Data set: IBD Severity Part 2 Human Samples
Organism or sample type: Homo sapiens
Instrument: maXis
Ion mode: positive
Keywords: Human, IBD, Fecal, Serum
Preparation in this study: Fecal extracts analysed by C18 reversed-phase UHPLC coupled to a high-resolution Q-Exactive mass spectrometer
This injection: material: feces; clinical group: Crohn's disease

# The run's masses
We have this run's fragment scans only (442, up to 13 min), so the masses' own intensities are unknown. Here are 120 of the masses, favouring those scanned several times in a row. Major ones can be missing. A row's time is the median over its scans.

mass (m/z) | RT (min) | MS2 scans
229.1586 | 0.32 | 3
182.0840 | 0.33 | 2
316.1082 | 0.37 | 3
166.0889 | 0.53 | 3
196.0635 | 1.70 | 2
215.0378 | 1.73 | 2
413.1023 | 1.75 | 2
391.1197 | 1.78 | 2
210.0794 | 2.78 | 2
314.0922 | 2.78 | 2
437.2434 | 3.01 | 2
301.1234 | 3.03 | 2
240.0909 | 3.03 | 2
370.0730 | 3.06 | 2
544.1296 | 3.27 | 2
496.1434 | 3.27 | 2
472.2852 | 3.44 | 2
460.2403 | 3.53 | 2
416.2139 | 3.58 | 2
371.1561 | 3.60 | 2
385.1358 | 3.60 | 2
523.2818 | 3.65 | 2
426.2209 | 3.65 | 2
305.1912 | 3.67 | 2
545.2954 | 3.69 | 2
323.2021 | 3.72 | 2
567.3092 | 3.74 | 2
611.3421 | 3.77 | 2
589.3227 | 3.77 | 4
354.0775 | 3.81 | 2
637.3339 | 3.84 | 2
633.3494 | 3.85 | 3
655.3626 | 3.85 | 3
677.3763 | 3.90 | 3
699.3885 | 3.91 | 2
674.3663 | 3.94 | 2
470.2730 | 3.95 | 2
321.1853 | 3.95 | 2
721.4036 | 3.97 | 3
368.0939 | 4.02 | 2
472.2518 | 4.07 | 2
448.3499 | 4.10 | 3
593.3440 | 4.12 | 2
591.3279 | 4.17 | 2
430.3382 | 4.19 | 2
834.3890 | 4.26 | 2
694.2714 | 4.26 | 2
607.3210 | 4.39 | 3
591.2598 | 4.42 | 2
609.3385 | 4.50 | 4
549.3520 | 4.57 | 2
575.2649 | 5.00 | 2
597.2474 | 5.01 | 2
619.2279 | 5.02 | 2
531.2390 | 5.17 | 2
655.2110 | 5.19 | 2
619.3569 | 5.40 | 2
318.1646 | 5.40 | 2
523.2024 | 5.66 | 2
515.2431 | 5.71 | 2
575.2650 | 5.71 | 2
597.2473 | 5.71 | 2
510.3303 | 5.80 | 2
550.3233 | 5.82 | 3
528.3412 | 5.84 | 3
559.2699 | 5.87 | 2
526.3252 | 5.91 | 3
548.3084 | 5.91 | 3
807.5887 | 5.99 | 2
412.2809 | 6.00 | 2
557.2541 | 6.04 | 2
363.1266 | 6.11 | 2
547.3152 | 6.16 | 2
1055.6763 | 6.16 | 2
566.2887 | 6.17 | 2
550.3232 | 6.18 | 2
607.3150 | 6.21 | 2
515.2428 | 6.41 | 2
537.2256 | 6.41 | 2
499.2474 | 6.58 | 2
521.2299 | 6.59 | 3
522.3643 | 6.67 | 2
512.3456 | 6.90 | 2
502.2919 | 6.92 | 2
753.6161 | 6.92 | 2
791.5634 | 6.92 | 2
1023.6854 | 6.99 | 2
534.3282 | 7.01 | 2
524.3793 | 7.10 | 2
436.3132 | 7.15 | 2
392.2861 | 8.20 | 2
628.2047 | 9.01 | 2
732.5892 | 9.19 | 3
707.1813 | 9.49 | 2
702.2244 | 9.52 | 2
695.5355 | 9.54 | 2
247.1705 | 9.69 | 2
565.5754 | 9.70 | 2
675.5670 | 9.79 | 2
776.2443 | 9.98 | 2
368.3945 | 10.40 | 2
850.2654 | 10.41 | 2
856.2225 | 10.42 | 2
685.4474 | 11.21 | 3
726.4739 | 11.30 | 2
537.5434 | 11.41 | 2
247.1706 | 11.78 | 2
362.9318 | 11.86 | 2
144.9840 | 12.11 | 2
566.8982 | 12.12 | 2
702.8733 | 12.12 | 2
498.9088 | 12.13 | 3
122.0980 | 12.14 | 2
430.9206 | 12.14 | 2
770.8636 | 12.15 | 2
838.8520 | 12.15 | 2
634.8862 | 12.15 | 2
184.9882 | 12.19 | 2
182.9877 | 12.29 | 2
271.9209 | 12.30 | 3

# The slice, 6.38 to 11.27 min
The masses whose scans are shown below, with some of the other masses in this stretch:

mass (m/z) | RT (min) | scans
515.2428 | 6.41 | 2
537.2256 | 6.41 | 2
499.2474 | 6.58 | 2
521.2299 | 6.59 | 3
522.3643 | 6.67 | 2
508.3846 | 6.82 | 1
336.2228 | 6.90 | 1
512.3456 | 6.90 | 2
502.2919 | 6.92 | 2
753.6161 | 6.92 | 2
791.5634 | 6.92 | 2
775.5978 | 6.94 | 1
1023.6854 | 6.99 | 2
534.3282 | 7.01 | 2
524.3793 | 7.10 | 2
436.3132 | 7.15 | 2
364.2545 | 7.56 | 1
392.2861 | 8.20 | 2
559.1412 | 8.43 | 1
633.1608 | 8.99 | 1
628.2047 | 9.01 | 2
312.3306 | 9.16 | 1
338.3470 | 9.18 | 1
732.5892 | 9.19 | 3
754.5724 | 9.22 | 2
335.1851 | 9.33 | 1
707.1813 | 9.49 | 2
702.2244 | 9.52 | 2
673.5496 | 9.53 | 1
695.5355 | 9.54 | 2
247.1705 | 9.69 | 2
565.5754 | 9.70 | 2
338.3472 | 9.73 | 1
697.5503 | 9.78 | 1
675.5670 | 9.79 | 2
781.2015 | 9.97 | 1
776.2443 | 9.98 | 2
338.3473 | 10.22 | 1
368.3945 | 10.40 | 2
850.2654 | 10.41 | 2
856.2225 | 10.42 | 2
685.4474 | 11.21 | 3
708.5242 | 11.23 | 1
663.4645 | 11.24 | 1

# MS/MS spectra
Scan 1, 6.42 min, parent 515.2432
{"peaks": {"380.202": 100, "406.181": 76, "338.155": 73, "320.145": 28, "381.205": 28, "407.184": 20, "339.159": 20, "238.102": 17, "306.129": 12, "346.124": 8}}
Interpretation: C31H32FN2O4+; most likely C31H31FN2O4 as [M+H]+. No structure assigned.
Candidates for C31H31FN2O4 [M+H]+, with the chance of each:
  CC(C)c1c(C(=O)Nc2ccc(O)cc2)c(-c2ccccc2)c(-c2ccc(F)cc2)n1CCCCC(=O)O (in silico) 0.16
  not listed 0.84
Fragment ions:
  238.102 C16H13FN+
  346.124 C22H17FNO2+

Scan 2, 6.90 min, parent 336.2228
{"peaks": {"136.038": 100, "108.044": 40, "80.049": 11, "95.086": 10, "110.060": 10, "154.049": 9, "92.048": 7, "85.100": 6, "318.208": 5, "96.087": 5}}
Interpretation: [M+H]+ of C19H29NO4; a weak lead is 5-(dodecanoylamino)-2-hydroxybenzoic acid, CCCCCCCCCCCC(=O)Nc1ccc(O)c(C(=O)O)c1 or something close to it.
Fragment ions:
  80.049 C5H6N+
  85.100 C6H13+
  92.048 C6H6N+
  95.086 C7H11+
  108.044 C6H6NO+
  110.060 C6H8NO+
  136.038 C7H6NO2+
  154.049 C7H8NO3+
  318.208 C19H28NO3+ (loss of H2O)

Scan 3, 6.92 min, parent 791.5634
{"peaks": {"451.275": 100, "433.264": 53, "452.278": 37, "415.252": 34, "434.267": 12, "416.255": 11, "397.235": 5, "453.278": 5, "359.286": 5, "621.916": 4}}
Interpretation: The ion is C48H80KO6+. This ion alone may not settle the call.

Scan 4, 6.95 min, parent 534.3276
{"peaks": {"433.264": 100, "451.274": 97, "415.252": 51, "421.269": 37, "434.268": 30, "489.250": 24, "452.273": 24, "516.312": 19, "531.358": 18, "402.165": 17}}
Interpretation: C31H45NNaO5+; most likely C31H45NO5 as [M+Na]+. No structure assigned. Class: Steroids and steroid derivatives. This ion alone may not settle the call.
Fragment ions:
  516.312 C31H43NNaO4+ (loss of H2O)

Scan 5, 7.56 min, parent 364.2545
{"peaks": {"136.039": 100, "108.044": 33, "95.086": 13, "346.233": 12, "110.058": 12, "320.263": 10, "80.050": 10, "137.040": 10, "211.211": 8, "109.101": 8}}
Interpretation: [M+H]+ of C21H33NO4; probably 2-hydroxy-5-(tetradecanoylamino)benzoic acid, CCCCCCCCCCCCCC(=O)Nc1ccc(O)c(C(=O)O)c1 or a near isomer. Class: Benzene and substituted derivatives.
Fragment ions:
  80.050 C5H6N+
  95.086 C7H11+
  108.044 C6H6NO+
  109.101 C8H13+
  110.058 C6H8NO+
  136.039 C7H6NO2+
  346.233 C21H32NO3+ (loss of H2O)

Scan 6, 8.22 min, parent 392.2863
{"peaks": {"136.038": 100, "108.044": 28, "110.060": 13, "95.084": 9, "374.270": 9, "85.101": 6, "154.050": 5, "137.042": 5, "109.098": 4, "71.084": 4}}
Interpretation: [M+H]+ of C23H37NO4; probably 5-(hexadecanoylamino)-2-hydroxybenzoic acid, CCCCCCCCCCCCCCCC(=O)Nc1ccc(O)c(C(=O)O)c1 or a near isomer. Class: Benzene and substituted derivatives.
Fragment ions:
  85.101 C6H13+
  95.084 C7H11+
  108.044 C6H6NO+
  110.060 C6H8NO+
  136.038 C7H6NO2+
  154.050 C7H8NO3+
  374.270 C23H36NO3+ (loss of H2O)

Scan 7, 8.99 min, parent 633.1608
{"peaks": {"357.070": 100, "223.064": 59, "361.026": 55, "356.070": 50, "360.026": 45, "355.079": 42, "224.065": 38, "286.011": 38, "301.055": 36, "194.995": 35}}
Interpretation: Reads as siloxane background ion. A better scan would help confirm this.

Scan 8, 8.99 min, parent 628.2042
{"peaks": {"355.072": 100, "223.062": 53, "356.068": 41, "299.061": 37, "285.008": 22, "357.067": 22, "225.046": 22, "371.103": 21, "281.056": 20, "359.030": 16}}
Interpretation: Reads as siloxane background ion.

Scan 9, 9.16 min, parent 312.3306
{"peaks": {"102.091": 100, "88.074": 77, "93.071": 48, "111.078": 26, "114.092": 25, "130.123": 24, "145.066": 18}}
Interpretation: Tentative composition C20H42NO+. A better scan would help confirm this.
Candidates for C20H41NO [M+H]+, with the chance of each:
  Icosanamide, CCCCCCCCCCCCCCCCCCCC(N)=O 0.15
  amylamine-C15:0, CCCCCCCCCCCCCCC(=O)NCCCCC 0.03
  not listed 0.82
Fragment ions:
  88.074 C4H10NO+
  93.071 C7H9+
  102.091 C5H12NO+
  111.078 C7H11O+
  114.092 C6H12NO+
  130.123 C7H16NO+

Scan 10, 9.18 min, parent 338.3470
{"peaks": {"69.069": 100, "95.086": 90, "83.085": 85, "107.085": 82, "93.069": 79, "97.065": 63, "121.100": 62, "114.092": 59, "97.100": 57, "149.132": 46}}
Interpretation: C22H44NO+; most likely C22H43NO as [M+H]+. No structure assigned. A better scan would help confirm this.
Fragment ions:
  69.069 C5H9+
  83.085 C6H11+
  93.069 C7H9+
  95.086 C7H11+
  97.065 C6H9O+
  97.100 C7H13+
  107.085 C8H11+
  114.092 C6H12NO+
  121.100 C9H13+
  149.132 C11H17+

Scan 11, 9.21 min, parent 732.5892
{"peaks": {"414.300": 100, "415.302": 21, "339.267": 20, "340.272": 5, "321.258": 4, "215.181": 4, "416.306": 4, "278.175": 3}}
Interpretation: C44H78NO7+; most likely C44H77NO7 as [M+H]+. No structure assigned.
Candidates for C44H77NO7 [M+H]+, with the chance of each:
  CCCCCCC(O)CCCCCCCCCCC(=O)OC1CCC2(C)C(CCC3C2CC(O)C2(C)C(C(C)CCC(=O)NCC(=O)O)CCC32)C1 (in silico) 0.16
  not listed 0.84
Fragment ions:
  321.258 C24H33+
  339.267 C24H35O+
  414.300 C26H40NO3+

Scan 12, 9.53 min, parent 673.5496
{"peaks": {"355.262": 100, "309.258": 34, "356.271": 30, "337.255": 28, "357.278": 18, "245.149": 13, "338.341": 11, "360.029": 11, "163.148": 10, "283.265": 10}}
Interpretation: C42H73O6+; most likely C42H72O6 as [M+H]+. No structure assigned. A better scan would help confirm this.
Fragment ions:
  163.148 C12H19+
  283.265 C18H35O2+
  309.258 C23H33+
  337.255 C17H37O6+
  355.262 C24H35O2+
  357.278 C24H37O2+

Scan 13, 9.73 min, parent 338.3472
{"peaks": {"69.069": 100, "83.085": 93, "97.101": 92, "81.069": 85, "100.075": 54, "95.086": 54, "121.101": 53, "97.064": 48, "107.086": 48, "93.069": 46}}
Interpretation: Tentative composition C22H44NO+. A better scan would help confirm this.
Fragment ions:
  69.069 C5H9+
  81.069 C6H9+
  83.085 C6H11+
  93.069 C7H9+
  95.086 C7H11+
  97.064 C6H9O+
  97.101 C7H13+
  100.075 C5H10NO+
  107.086 C8H11+
  121.101 C9H13+

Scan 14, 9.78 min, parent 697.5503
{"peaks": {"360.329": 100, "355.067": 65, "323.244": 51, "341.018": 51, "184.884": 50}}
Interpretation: Reads as inorganic or metal-containing ion. A better scan would help confirm this.

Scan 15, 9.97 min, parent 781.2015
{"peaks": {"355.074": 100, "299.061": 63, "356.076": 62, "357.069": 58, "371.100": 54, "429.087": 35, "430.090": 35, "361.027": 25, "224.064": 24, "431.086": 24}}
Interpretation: Reads as siloxane background ion. A better scan would help confirm this.

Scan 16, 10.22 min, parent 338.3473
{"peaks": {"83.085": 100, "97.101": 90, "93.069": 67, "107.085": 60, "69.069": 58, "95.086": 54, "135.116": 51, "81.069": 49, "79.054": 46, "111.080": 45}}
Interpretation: Tentative composition C22H44NO+. A better scan would help confirm this.
Fragment ions:
  69.069 C5H9+
  79.054 C6H7+
  81.069 C6H9+
  83.085 C6H11+
  93.069 C7H9+
  95.086 C7H11+
  97.101 C7H13+
  107.085 C8H11+
  111.080 C7H11O+
  135.116 C10H15+

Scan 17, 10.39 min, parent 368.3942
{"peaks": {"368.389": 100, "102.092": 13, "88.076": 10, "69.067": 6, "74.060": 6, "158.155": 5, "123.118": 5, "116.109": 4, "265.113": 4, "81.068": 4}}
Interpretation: C24H50NO+; most likely C24H49NO as [M+H]+. No structure assigned. A better scan would help confirm this.
Candidates for C24H49NO [M+H]+, with the chance of each:
  tetracosanamide, CCCCCCCCCCCCCCCCCCCCCCCC(N)=O 0.33
  4-icosylmorpholine, CCCCCCCCCCCCCCCCCCCCN1CCOCC1 0.03
  not listed 0.64
Fragment ions:
  74.060 C3H8NO+
  81.068 C6H9+
  88.076 C4H10NO+
  102.092 C5H12NO+
  123.118 C9H15+
  368.389 precursor

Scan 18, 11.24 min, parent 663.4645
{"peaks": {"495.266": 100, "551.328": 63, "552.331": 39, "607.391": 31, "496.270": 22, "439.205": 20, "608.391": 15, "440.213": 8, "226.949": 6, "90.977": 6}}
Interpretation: [M+H]+ of C42H63O4P, probably Tris(2,4-di-tert-butylphenyl)phosphate, CC(C)(C)c1ccc(OP(=O)(Oc2ccc(C(C)(C)C)cc2C(C)(C)C)Oc2ccc(C(C)(C)C)cc2C(C)(C)C)c(C(C)(C)C)c1. Class: Organic phosphoric acids and derivatives.
Candidates for C42H63O4P [M+H]+, with the chance of each:
  Tris(2,4-di-tert-butylphenyl)phosphate, CC(C)(C)c1ccc(OP(=O)(Oc2ccc(C(C)(C)C)cc2C(C)(C)C)Oc2ccc(C(C)(C)C)cc2C(C)(C)C)c(C(C)(C)C)c1 0.83
  not listed 0.17
Fragment ions:
  439.205 C26H32O4P+
  495.266 C30H40O4P+
  551.328 C34H48O4P+
  607.391 C38H56O4P+ (loss of C4H8)

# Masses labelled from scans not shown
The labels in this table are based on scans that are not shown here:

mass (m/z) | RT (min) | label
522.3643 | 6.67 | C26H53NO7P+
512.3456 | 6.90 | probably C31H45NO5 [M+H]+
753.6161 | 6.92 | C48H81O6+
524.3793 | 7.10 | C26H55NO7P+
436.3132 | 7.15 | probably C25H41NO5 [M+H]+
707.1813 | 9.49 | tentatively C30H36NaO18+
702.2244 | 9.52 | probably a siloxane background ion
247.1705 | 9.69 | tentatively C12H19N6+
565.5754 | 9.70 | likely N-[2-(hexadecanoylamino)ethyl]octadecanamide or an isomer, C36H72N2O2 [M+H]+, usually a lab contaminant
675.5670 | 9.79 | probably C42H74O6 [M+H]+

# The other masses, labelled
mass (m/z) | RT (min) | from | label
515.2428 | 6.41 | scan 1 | probably C31H31FN2O4 [M+H]+
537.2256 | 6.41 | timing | probably [M+Na]+ of the molecule that gives 515.2428 (C31H31FN2O4)
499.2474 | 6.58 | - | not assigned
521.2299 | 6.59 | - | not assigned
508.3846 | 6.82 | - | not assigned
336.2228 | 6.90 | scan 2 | tentatively 5-(dodecanoylamino)-2-hydroxybenzoic acid or an isomer, C19H29NO4 [M+H]+
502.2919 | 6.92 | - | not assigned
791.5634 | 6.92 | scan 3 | probably C48H80KO6+
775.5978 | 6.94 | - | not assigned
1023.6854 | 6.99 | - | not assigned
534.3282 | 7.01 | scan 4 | probably C31H45NO5 [M+Na]+
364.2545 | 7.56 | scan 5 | likely 2-hydroxy-5-(tetradecanoylamino)benzoic acid or an isomer, C21H33NO4 [M+H]+
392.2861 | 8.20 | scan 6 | likely 5-(hexadecanoylamino)-2-hydroxybenzoic acid or an isomer, C23H37NO4 [M+H]+
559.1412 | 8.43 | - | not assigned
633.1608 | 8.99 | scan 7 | probably a siloxane background ion
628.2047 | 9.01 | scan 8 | probably a siloxane background ion
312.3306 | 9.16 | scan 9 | tentatively C20H42NO+
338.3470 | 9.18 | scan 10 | probably C22H43NO [M+H]+
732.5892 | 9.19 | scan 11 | probably C44H77NO7 [M+H]+
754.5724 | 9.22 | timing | probably [M+Na]+ of the molecule that gives 732.5892 (C44H77NO7)
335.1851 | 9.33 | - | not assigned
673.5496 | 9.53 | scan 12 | probably C42H72O6 [M+H]+
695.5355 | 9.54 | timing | probably [M+Na]+ of the molecule that gives 673.5496 (C42H72O6)
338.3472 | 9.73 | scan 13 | tentatively C22H44NO+
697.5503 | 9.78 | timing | probably [M+Na]+ of the molecule that gives 675.5670 (C42H74O6)
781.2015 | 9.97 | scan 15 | probably a siloxane background ion
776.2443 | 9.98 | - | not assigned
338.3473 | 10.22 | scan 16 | tentatively C22H44NO+
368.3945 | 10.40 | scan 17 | probably C24H49NO [M+H]+
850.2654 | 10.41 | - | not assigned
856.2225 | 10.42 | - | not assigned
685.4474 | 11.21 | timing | probably [M+Na]+ of the molecule that gives 663.4645 (likely Tris(2,4-di-tert-butylphenyl)phosphate), usually a lab contaminant
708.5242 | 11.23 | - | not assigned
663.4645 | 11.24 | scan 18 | likely Tris(2,4-di-tert-butylphenyl)phosphate, C42H63O4P [M+H]+, usually a lab contaminant

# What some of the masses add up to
- At 6.41 min, 2 masses probably come from one molecule, C31H31FN2O4: 515.2428 [M+H]+ and 537.2256 [M+Na]+.
- At 9.19 min, 2 masses probably come from one molecule, C44H77NO7: 732.5892 [M+H]+ and 754.5724 [M+Na]+.
- At 9.53 min, 2 masses probably come from one molecule, C42H72O6: 673.5496 [M+H]+ and 695.5355 [M+Na]+.
- At 9.79 min, 2 masses probably come from one molecule, C42H74O6: 675.5670 [M+H]+ and 697.5503 [M+Na]+.
- At 11.24 min, 2 masses probably come from one molecule, likely Tris(2,4-di-tert-butylphenyl)phosphate (C42H63O4P), usually a lab contaminant: 663.4645 [M+H]+ and 685.4474 [M+Na]+.